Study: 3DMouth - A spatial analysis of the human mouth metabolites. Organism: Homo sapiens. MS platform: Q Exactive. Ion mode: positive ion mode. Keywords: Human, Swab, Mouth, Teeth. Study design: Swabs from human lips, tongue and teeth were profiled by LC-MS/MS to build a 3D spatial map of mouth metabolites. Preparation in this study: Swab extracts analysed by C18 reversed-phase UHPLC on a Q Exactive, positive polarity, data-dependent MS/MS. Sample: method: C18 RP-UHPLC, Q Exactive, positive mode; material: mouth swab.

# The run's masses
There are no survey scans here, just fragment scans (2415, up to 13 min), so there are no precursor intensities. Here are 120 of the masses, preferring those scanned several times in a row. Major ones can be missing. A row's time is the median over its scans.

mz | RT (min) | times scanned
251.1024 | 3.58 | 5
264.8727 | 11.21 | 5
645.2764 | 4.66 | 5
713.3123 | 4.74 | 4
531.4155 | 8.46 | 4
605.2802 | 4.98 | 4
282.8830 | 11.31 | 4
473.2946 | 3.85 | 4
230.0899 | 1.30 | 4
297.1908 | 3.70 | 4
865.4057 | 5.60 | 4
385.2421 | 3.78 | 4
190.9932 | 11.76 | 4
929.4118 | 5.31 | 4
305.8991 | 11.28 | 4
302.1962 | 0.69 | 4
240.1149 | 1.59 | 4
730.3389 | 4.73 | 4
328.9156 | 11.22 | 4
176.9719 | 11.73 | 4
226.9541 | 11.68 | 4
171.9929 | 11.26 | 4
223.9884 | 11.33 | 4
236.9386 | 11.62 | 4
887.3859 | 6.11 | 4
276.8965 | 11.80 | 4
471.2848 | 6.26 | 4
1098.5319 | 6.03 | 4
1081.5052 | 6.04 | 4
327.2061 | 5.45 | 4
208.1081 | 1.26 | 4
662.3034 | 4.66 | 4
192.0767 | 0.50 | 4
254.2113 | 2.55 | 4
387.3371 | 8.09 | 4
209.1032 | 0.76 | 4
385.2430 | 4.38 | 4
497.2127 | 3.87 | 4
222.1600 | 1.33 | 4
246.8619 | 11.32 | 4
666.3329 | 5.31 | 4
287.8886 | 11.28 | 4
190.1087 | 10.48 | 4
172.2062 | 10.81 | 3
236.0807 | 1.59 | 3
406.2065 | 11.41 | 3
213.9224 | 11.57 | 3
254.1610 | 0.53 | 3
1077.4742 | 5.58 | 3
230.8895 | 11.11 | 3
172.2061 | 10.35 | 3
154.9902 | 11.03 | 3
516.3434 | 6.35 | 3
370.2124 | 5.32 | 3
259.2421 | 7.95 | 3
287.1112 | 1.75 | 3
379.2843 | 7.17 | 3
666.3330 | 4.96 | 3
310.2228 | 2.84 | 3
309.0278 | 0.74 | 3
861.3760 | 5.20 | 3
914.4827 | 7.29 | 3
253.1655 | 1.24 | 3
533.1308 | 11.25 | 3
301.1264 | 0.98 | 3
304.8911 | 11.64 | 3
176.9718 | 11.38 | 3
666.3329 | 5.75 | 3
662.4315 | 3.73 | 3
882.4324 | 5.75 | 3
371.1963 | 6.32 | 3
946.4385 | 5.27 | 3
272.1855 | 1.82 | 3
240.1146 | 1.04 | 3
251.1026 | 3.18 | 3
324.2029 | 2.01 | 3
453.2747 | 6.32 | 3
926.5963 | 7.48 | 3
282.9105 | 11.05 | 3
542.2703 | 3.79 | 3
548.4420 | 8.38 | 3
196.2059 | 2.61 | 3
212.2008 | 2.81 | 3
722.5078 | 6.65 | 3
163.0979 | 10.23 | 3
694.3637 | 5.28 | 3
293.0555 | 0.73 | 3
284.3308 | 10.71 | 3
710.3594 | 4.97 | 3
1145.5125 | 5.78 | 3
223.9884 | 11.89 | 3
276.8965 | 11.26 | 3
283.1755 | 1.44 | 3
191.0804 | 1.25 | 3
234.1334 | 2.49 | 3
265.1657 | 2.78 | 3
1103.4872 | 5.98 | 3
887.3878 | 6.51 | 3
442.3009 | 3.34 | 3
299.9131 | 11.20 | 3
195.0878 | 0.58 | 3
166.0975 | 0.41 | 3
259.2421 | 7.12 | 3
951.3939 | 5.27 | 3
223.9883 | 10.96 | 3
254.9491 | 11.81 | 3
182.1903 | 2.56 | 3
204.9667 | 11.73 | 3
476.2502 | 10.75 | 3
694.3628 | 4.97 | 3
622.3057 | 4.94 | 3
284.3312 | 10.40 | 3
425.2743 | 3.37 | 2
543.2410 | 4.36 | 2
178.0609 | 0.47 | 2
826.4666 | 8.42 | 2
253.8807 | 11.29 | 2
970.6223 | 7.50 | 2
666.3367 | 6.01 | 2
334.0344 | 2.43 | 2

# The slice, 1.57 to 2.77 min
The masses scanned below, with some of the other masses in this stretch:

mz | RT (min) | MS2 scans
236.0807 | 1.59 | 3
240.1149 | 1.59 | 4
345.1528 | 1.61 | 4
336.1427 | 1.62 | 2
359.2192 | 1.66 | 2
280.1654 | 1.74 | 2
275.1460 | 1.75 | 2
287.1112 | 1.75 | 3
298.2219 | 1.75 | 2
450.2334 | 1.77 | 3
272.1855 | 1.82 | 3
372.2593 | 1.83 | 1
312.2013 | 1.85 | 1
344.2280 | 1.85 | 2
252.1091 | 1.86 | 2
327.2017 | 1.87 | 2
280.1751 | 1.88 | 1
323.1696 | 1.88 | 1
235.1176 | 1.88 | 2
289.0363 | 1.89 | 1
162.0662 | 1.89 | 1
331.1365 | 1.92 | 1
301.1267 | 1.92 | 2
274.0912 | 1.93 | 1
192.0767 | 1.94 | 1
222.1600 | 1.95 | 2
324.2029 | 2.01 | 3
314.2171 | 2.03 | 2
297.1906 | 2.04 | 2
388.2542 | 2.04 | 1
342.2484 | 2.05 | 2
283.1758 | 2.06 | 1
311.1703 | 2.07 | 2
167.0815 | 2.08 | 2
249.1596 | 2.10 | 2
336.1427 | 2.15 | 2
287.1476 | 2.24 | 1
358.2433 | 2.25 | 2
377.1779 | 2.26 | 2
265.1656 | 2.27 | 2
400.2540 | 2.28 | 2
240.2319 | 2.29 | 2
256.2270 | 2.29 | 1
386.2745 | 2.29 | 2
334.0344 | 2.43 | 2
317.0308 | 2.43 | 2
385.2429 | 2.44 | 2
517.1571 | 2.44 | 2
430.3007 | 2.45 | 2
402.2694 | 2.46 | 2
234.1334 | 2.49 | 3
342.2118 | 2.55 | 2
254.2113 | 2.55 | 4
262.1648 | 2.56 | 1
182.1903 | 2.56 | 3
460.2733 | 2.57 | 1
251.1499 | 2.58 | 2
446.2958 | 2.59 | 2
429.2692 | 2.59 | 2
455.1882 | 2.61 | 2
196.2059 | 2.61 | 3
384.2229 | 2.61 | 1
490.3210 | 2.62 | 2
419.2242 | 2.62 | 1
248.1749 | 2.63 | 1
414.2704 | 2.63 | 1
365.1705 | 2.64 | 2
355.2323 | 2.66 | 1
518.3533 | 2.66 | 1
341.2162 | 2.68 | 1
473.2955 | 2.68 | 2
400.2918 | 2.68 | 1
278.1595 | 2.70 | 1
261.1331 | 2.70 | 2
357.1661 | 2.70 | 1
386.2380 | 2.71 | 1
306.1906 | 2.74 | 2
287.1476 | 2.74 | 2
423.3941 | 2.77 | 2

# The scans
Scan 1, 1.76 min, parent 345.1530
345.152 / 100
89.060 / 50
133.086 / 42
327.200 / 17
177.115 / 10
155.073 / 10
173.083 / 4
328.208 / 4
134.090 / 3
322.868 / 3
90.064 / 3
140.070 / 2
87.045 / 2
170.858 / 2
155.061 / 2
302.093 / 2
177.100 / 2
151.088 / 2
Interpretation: [M+H]+ of C16H24O8; best candidate, uncertain: 1,4,11,14-tetraoxacycloicosane-5,10,15,20-tetrone, O=C1CCCCC(=O)OCCOC(=O)CCCCC(=O)OCCO1. A better scan would help confirm this. Confidence 0.58.
Candidates for C16H24O8 [M+H]+, with the chance of each:
1,4,11,14-tetraoxacycloicosane-5,10,15,20-tetrone, O=C1CCCCC(=O)OCCOC(=O)CCCCC(=O)OCCO1 58%
none of these 42%
Assigned peaks:
87.045 C4H7O2+
89.060 C4H9O2+
173.083 C8H13O4+ (C8H12O4 lost)
345.152 C16H25O8+ (precursor)

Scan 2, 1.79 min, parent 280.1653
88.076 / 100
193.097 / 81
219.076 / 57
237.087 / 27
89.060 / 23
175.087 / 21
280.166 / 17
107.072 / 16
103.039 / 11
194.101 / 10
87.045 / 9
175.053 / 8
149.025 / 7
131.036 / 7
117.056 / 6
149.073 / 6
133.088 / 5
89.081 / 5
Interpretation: Tentative composition C14H22N3O3+. Confidence 0.52.
Assigned peaks:
87.045 C4H7O2+ (C10H15N3O lost)
88.076 C4H10NO+ (C10H12N2O2 lost)
103.039 C4H7O3+ (C10H15N3 lost)
107.072 C4H11O3+ (C10H11N3 lost)
175.087 C10H11N2O+ (C4H11NO2 lost)
193.097 C10H13N2O2+ (C4H9NO lost)
280.166 C14H22N3O3+ (precursor)

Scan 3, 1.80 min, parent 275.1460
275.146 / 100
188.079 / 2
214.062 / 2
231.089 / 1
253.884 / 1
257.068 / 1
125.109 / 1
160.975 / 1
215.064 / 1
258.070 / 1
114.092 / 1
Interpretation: Composition C11H24NaO6+; not identified further. This ion alone may not settle the call.

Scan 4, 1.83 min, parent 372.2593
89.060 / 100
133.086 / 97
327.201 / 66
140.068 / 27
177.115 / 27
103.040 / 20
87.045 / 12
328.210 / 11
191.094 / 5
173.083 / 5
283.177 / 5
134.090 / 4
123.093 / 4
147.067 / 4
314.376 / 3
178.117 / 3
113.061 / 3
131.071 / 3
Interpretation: Tentative composition C16H38NO8+. Confidence 0.87. Class: Organooxygen compounds.
Assigned peaks:
87.045 C4H7O2+
89.060 C4H9O2+
103.040 C4H7O3+
173.083 C8H13O4+
283.177 C12H27O7+ (C4H11NO lost)
327.201 C14H31O8+ (C2H7N lost)

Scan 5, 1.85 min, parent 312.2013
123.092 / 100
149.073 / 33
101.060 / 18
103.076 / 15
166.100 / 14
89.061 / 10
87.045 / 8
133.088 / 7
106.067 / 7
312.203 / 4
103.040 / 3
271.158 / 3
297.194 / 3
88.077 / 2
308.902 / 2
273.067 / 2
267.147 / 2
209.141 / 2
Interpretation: Tentative composition C13H30NO7+. The call may need more than this one scan. Much of the strong signal is not assigned to this ion.

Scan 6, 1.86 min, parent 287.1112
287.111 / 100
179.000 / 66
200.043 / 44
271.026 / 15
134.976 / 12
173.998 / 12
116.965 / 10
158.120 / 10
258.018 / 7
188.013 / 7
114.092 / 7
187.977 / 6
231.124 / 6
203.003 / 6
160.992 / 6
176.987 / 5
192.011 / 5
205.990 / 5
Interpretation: Tentative composition C12H16N4NaO3+. This ion alone may not settle the call.

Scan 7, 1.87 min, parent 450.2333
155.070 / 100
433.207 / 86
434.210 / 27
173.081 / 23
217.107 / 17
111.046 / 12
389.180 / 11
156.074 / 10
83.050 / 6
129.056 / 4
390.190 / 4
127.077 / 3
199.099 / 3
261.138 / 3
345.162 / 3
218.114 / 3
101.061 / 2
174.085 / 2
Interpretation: Likely 1,4,7,14,17,20-hexaoxacyclohexacosane-8,13,21,26-tetrone, O=C1CCCCC(=O)OCCOCCOC(=O)CCCCC(=O)OCCOCCO1 (C20H32O10, [M+NH4]+). Confidence 0.74. Class: Carboxylic acids and derivatives.
Candidates for C20H32O10 [M+NH4]+, with the chance of each:
1,4,7,14,17,20-hexaoxacyclohexacosane-8,13,21,26-tetrone, O=C1CCCCC(=O)OCCOCCOC(=O)CCCCC(=O)OCCOCCO1 74%
none of these 26%
Assigned peaks:
83.050 C5H7O+
111.046 C6H7O2+
129.056 C6H9O3+
173.081 C8H13O4+
217.107 C10H17O5+
389.180 C18H29O9+ (C2H7NO lost)
433.207 C20H33O10+ (NH3 lost)

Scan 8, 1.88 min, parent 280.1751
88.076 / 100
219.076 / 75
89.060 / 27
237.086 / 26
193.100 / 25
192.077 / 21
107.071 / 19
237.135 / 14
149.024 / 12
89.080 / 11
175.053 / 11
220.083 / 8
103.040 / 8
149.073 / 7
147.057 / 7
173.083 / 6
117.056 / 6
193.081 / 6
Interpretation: Tentative composition C12H26NO6+.

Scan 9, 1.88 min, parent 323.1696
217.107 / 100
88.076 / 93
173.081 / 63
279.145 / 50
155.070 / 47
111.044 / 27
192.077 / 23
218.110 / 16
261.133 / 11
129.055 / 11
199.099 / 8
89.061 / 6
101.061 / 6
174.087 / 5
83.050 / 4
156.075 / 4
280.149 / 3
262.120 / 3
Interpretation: Tentative composition C14H27O8+. Confidence 0.89.
Assigned peaks:
83.050 C5H7O+
89.061 C4H9O2+
101.061 C5H9O2+
111.044 C6H7O2+
129.055 C6H9O3+ (C8H18O5 lost)
173.081 C8H13O4+ (C6H14O4 lost)
217.107 C10H17O5+ (C4H10O3 lost)
261.133 C12H21O6+ (C2H6O2 lost)
279.145 C12H23O7+ (C2H4O lost)

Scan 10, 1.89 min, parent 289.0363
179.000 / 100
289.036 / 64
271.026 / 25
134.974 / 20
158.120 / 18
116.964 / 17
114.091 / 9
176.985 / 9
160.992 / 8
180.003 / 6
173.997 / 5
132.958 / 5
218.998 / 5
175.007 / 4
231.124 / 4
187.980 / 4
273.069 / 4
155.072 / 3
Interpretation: Likely metal adduct ion. Confidence 0.61.

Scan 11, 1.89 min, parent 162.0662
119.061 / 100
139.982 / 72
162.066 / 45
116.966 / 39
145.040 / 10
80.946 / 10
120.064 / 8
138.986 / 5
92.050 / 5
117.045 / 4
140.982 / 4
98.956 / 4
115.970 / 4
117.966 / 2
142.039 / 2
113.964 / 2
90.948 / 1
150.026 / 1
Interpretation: C8H8N3O+; most likely C8H7N3O as [M+H]+. No structure assigned.

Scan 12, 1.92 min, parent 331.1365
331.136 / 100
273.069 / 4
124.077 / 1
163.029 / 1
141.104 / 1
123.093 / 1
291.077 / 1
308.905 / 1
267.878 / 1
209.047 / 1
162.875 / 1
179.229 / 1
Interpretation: Composition C13H24NaO8+; not identified further. This ion alone may not settle the call.

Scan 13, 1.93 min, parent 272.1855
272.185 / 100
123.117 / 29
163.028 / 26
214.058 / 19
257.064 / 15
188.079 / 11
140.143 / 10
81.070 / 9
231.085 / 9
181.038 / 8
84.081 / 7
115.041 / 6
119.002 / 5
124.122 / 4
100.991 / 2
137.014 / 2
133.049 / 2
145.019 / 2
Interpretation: Tentative composition C14H26NO4+. A better scan would help confirm this.

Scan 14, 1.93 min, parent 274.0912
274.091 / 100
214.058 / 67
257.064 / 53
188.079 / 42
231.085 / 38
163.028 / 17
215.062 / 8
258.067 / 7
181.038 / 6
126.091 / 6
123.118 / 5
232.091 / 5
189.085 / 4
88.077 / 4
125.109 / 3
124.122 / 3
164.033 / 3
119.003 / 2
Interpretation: Tentative composition C10H13N5NaO3+. Confidence 0.59.
Assigned peaks:
88.077 C4H10NO+ (C6H3N4NaO2 lost)
125.109 C7H13N2+ (C3N3NaO3 lost)
126.091 C7H12NO+ (C3HN4NaO2 lost)
181.038 C9H6N2NaO+ (CH7N3O2 lost)
214.058 C9H9N3NaO2+ (CH4N2O lost)
231.085 C9H12N4NaO2+ (HNCO lost)
257.064 C10H10N4NaO3+ (NH3 lost)
274.091 C10H13N5NaO3+ (precursor)

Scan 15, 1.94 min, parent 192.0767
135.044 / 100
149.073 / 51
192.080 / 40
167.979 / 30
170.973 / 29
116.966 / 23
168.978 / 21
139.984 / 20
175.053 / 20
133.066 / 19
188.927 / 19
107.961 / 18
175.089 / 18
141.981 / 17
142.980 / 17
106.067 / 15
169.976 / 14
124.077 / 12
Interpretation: Composition C9H10N3O2+; not identified further. A better scan would help confirm this. Much of the strong signal is not assigned to this ion.

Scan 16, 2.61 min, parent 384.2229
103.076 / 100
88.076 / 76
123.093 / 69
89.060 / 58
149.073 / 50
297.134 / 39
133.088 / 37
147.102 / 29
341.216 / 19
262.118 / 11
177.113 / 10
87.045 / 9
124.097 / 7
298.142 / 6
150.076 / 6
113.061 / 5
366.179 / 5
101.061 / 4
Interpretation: Composition C16H34NO9+; not identified further. A better scan would help confirm this. Confidence 0.98.
Assigned peaks:
87.045 C4H7O2+
89.060 C4H9O2+
103.076 C5H11O2+
113.061 C6H9O2+
147.102 C7H15O3+
177.113 C8H17O4+
341.216 C15H33O8+ (HNCO lost)

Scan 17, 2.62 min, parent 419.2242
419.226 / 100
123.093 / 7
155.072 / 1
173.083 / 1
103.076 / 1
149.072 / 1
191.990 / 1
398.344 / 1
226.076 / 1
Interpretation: Composition C18H36NaO9+; not identified further. This ion alone may not settle the call.

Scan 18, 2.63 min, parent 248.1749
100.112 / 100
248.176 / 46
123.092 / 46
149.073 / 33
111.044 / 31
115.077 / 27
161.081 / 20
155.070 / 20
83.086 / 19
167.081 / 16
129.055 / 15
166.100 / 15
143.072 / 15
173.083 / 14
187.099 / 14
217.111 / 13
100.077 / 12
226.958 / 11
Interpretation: C14H22N3O+; most likely C14H21N3O as [M+H]+. No structure assigned. Confidence 0.72.
Candidates for C14H21N3O [M+H]+, with the chance of each:
1-(3-amino-4-methylphenyl)-3-cyclohexylurea, Cc1ccc(NC(=O)NC2CCCCC2)cc1N 11%
1-(5-amino-2-methylphenyl)-3-cyclohexylurea, Cc1ccc(N)cc1NC(=O)NC1CCCCC1 9%
1-(3-amino-2-methylphenyl)-3-cyclohexylurea, Cc1c(N)cccc1NC(=O)NC1CCCCC1 8%
none of these 72%
Assigned peaks:
83.086 C6H11+ (C8H11N3O lost)
100.077 C5H10NO+ (C9H12N2 lost)
100.112 C6H14N+ (C8H8N2O lost)
123.092 C7H11N2+ (C7H11NO lost)
248.176 C14H22N3O+ (precursor)

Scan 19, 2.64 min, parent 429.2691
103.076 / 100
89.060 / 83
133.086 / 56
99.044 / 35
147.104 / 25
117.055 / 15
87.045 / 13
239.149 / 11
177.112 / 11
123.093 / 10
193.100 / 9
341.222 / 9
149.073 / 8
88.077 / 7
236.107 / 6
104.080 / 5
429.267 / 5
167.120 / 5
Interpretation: [M+H]+ of C19H40O10; a weak lead is nonaethylene glycol monomethyl ether, COCCOCCOCCOCCOCCOCCOCCOCCOCCO or something close to it. Confidence 0.50.
Candidates for C19H40O10 [M+H]+, with the chance of each:
nonaethylene glycol monomethyl ether, COCCOCCOCCOCCOCCOCCOCCOCCOCCO 34%
none of these 66%
Assigned peaks:
87.045 C4H7O2+
89.060 C4H9O2+
99.044 C5H7O2+
103.076 C5H11O2+
117.055 C5H9O3+
177.112 C8H17O4+
239.149 C10H23O6+ (C9H18O4 lost)
429.267 C19H41O10+ (precursor)

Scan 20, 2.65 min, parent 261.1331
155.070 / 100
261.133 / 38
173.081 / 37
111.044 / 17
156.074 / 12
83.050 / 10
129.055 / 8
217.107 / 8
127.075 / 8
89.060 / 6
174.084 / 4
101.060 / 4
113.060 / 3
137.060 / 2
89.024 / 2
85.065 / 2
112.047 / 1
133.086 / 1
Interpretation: Likely magnesium adduct ion: MgC12H19N3O2+. Confidence 0.65.

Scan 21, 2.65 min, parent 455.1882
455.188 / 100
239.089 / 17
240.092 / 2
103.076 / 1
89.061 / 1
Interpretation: Tentative composition C20H32NaO10+. This ion alone may not settle the call. Confidence 0.72.
Assigned peaks:
103.076 C5H11O2+
239.089 C10H16NaO5+
455.188 C20H32NaO10+ (precursor)

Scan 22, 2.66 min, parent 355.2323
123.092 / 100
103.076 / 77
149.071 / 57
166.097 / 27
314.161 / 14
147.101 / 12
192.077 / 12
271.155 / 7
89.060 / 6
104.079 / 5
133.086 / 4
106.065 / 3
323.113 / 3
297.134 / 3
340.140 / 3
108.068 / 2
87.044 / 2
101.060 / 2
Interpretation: Composition C16H35O8+; not identified further. Much of the strong signal is not assigned to this ion.

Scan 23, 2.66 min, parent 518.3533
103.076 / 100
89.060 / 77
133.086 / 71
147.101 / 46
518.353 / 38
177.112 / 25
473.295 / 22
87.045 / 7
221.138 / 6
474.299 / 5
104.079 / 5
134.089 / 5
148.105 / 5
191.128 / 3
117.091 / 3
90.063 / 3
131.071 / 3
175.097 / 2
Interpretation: Mass differences fit C2H7N to 473.295. Fragments with one fitting formula: 89.060 C4H9O2+, 87.045 C4H7O2+. Formula: undetermined. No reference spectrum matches.

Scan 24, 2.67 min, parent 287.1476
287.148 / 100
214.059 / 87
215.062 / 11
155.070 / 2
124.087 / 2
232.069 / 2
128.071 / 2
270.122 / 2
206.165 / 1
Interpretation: Tentative composition C13H20N4NaO2+. This ion alone may not settle the call. Confidence 0.74.
Assigned peaks:
214.059 C9H9N3NaO2+ (C4H11N lost)
287.148 C13H20N4NaO2+ (precursor)

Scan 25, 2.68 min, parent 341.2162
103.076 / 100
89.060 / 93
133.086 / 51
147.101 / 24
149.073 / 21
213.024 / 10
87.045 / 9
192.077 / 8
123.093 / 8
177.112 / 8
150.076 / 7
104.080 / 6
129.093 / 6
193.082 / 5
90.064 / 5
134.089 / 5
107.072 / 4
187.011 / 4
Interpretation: [M+H]+ of C15H32O8; a weak lead is COCCOCCOCCOCCOCCOCCOCCO or something close to it. Confidence 0.52. Class: Organooxygen compounds.
Candidates for C15H32O8 [M+H]+, with the chance of each:
COCCOCCOCCOCCOCCOCCOCCO 39%
none of these 61%
Assigned peaks:
87.045 C4H7O2+
89.060 C4H9O2+
103.076 C5H11O2+
107.072 C4H11O3+
129.093 C7H13O2+
147.101 C7H15O3+ (C8H18O5 lost)
177.112 C8H17O4+ (C7H16O4 lost)

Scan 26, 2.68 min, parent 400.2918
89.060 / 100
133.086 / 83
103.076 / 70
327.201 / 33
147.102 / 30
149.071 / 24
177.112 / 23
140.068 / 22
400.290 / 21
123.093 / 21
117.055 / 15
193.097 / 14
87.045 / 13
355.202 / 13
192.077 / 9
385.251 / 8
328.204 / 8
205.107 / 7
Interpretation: Fragments with one fitting formula: 123.093 C7H11N2+, 117.055 C5H9O3+, 89.060 C4H9O2+, 87.045 C4H7O2+. Ranked ion formulas (unconfirmed): C19H38N5O4+ 0.13. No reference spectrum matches.

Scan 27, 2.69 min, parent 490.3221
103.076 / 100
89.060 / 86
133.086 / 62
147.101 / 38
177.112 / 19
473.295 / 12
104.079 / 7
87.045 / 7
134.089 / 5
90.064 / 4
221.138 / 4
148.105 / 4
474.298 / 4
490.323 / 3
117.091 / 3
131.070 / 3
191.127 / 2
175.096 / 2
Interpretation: Likely COCCOCCOCCOCCOCCOCCOCCOCCOCCOCCO (C21H44O11, [M+NH4]+). Confidence 0.75. Class: Organooxygen compounds.
Candidates for C21H44O11 [M+NH4]+, with the chance of each:
COCCOCCOCCOCCOCCOCCOCCOCCOCCOCCO 75%
none of these 25%
Assigned peaks:
87.045 C4H7O2+
89.060 C4H9O2+
103.076 C5H11O2+ (piece *CCOCCOC)
147.101 C7H15O3+ (piece *CCOCCOCCOC)
177.112 C8H17O4+
473.295 C21H45O11+ (NH3 lost)
490.323 C21H48NO11+ (precursor)

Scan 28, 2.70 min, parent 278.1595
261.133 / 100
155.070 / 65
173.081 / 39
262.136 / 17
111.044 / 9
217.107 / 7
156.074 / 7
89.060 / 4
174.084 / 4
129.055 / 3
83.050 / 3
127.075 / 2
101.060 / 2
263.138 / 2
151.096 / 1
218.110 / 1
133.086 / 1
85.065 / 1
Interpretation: [M+NH4]+ of C12H20O6; best candidate, uncertain: 1,4,7,10-tetraoxacyclohexadecane-11,16-dione, O=C1CCCCC(=O)OCCOCCOCCO1. Confidence 0.61.
Candidates for C12H20O6 [M+NH4]+, with the chance of each:
1,4,7,10-tetraoxacyclohexadecane-11,16-dione, O=C1CCCCC(=O)OCCOCCOCCO1 61%
none of these 39%
Assigned peaks:
89.060 C4H9O2+ (C8H15NO4 lost)
111.044 C6H7O2+
173.081 C8H13O4+ (C4H11NO2 lost)
217.107 C10H17O5+ (C2H7NO lost)
261.133 C12H21O6+ (NH3 lost)

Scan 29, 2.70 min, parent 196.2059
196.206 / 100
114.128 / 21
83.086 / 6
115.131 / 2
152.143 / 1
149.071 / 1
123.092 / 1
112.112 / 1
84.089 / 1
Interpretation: Likely N,N-Dicyclohexylmethylamine, CN(C1CCCCC1)C1CCCCC1 (C13H25N, [M+H]+). Confidence 0.88. Class: Organonitrogen compounds.
Candidates for C13H25N [M+H]+, with the chance of each:
N,N-Dicyclohexylmethylamine, CN(C1CCCCC1)C1CCCCC1 88%
N-hept-6-enylcyclohexanamine, C=CCCCCCNC1CCCCC1 5%
none of these 7%
Assigned peaks:
83.086 C6H11+ (piece *C1CCCCC1)
114.128 C7H16N+ (piece *N(C)C1CCCCC1)
152.143 C10H18N+ (C3H8 lost)
196.206 C13H26N+ (precursor)

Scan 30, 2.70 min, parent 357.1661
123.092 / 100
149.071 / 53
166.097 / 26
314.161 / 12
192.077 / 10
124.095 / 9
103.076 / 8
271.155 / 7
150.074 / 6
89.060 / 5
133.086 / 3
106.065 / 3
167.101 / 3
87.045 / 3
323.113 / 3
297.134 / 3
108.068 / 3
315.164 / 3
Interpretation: Tentative composition C17H21N6O3+. Confidence 0.53.
Assigned peaks:
103.076 C5H11O2+
123.092 C7H11N2+
149.071 C8H9N2O+
166.097 C8H12N3O+ (C9H9N3O2 lost)
192.077 C9H10N3O2+ (C8H11N3O lost)
271.155 C15H19N4O+ (C2H2N2O2 lost)
314.161 C16H20N5O2+ (HNCO lost)

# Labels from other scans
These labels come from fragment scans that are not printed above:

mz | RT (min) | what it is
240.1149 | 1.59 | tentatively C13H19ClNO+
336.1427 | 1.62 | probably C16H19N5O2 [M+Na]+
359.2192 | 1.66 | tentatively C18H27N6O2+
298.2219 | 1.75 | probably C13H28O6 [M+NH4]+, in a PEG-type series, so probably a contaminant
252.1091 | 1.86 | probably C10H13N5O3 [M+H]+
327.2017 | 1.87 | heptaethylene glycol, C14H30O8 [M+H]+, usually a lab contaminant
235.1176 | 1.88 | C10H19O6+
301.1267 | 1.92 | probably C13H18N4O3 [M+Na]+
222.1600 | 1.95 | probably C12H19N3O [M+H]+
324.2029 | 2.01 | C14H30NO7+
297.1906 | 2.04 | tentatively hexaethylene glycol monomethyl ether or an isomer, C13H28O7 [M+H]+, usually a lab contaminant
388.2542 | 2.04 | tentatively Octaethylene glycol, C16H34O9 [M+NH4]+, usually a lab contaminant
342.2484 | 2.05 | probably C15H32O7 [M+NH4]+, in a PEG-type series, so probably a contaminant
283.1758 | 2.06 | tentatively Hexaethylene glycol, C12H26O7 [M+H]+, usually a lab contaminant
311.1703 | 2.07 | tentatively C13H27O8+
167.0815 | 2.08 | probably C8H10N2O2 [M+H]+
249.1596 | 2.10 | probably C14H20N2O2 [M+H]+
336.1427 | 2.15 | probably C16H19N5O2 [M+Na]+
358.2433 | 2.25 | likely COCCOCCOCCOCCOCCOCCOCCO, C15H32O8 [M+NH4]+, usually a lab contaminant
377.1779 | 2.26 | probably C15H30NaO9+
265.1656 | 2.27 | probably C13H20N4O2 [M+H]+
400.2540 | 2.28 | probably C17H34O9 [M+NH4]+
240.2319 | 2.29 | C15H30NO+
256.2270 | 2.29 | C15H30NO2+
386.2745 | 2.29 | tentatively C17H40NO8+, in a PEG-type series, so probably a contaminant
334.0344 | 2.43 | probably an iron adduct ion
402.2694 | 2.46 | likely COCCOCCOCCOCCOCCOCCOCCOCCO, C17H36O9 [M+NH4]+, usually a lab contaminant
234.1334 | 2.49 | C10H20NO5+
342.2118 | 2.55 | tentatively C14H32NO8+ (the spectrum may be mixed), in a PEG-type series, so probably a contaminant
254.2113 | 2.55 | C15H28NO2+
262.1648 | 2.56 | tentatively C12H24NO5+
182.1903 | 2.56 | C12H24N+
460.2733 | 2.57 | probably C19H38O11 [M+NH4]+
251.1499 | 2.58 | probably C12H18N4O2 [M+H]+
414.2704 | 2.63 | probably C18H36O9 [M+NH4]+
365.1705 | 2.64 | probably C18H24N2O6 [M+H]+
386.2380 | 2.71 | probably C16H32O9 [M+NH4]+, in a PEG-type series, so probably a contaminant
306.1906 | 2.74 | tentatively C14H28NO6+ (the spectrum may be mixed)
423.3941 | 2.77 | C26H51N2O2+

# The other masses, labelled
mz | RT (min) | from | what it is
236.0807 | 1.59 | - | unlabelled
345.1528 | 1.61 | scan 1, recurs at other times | tentatively 1,4,11,14-tetraoxacycloicosane-5,10,15,20-tetrone, C16H24O8 [M+H]+, usually a lab contaminant (perhaps background, or a peak's tail)
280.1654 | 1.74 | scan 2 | tentatively C14H22N3O3+
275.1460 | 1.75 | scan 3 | probably C11H24NaO6+
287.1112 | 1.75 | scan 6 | tentatively C12H16N4NaO3+
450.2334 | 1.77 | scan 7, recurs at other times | likely 1,4,7,14,17,20-hexaoxacyclohexacosane-8,13,21,26-tetrone, C20H32O10 [M+NH4]+, usually a lab contaminant (perhaps background, or a peak's tail)
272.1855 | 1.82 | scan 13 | tentatively C14H26NO4+
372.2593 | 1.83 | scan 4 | tentatively C16H38NO8+, in a PEG-type series, so probably a contaminant
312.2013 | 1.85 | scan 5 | tentatively C13H30NO7+ (the spectrum may be mixed)
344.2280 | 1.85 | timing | probably [M+NH4]+ of the molecule that gives 327.2017 (heptaethylene glycol), usually a lab contaminant
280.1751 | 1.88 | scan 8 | tentatively C12H26NO6+
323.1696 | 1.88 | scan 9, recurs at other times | tentatively C14H27O8+ (perhaps background, or a peak's tail)
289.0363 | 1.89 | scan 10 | probably a metal adduct ion
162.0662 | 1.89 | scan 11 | probably C8H7N3O [M+H]+
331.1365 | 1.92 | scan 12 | probably C13H24NaO8+
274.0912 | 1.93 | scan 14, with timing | probably [M+Na]+ of the molecule that gives 252.1091 (C10H13N5O3)
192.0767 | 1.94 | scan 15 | probably C9H10N3O2+ (the spectrum may be mixed)
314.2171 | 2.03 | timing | probably [M+NH4]+ of the molecule that gives 297.1906 (tentatively hexaethylene glycol monomethyl ether or an isomer), usually a lab contaminant
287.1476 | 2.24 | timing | probably [M+Na]+ of the molecule that gives 265.1656 (C13H20N4O2)
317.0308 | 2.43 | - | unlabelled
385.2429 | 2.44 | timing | probably [M+H]+ of the molecule that gives 402.2694 (likely COCCOCCOCCOCCOCCOCCOCCOCCO), usually a lab contaminant
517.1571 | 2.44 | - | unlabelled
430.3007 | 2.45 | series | likely a PEG-type polymer or detergent, one of a series 44.026 Da apart in neutral mass
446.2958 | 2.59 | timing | probably [M+NH4]+ of the molecule that gives 429.2692 (tentatively nonaethylene glycol monomethyl ether or an isomer), usually a lab contaminant
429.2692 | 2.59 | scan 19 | tentatively nonaethylene glycol monomethyl ether or an isomer, C19H40O10 [M+H]+, usually a lab contaminant
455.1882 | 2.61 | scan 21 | tentatively C20H32NaO10+
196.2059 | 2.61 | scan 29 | likely N,N-Dicyclohexylmethylamine, C13H25N [M+H]+, usually a lab contaminant
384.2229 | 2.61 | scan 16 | probably C16H34NO9+
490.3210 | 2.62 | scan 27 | likely COCCOCCOCCOCCOCCOCCOCCOCCOCCOCCO, C21H44O11 [M+NH4]+, usually a lab contaminant
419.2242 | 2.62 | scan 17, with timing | probably [M+Na]+ of the molecule that gives 414.2704 (C18H36O9)
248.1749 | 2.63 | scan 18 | probably C14H21N3O [M+H]+
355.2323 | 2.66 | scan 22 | probably C16H35O8+ (the spectrum may be mixed)
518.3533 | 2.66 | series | likely a PEG-type polymer or detergent, one of a series 44.026 Da apart in neutral mass
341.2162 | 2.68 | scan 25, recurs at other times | tentatively COCCOCCOCCOCCOCCOCCOCCO or an isomer, C15H32O8 [M+H]+, usually a lab contaminant (perhaps background, or a peak's tail)
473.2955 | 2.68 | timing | probably [M+H]+ of the molecule that gives 490.3210 (likely COCCOCCOCCOCCOCCOCCOCCOCCOCCOCCO), usually a lab contaminant
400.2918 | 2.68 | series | likely a PEG-type polymer or detergent, one of a series 44.026 Da apart in neutral mass
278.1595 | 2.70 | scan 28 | tentatively 1,4,7,10-tetraoxacyclohexadecane-11,16-dione, C12H20O6 [M+NH4]+, usually a lab contaminant
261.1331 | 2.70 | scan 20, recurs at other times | probably a magnesium adduct ion (perhaps background, or a peak's tail)
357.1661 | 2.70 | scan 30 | tentatively C17H21N6O3+
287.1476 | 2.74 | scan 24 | tentatively C13H20N4NaO2+

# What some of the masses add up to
- At 1.86 min, 2 masses probably come from one molecule, C10H13N5O3: 252.1091 [M+H]+ and 274.0912 [M+Na]+.
- At 1.87 min, 2 masses probably come from one molecule, heptaethylene glycol (C14H30O8), usually a lab contaminant: 327.2017 [M+H]+ and 344.2280 [M+NH4]+.
- At 2.04 min, 2 masses probably come from one molecule, tentatively hexaethylene glycol monomethyl ether or an isomer (C13H28O7), usually a lab contaminant: 297.1906 [M+H]+ and 314.2171 [M+NH4]+.
- At 2.27 min, 2 masses probably come from one molecule, C13H20N4O2: 265.1656 [M+H]+ and 287.1476 [M+Na]+.
- At 2.46 min, 2 masses probably come from one molecule, likely COCCOCCOCCOCCOCCOCCOCCOCCO (C17H36O9), usually a lab contaminant: 402.2694 [M+NH4]+ and 385.2429 [M+H]+.
- At 2.59 min, 2 masses probably come from one molecule, tentatively nonaethylene glycol monomethyl ether or an isomer (C19H40O10), usually a lab contaminant: 429.2692 [M+H]+ and 446.2958 [M+NH4]+.
- At 2.62 min, 2 masses probably come from one molecule, likely COCCOCCOCCOCCOCCOCCOCCOCCOCCOCCO (C21H44O11), usually a lab contaminant: 490.3210 [M+NH4]+ and 473.2955 [M+H]+.
- At 2.63 min, 2 masses probably come from one molecule, C18H36O9: 414.2704 [M+NH4]+ and 419.2242 [M+Na]+.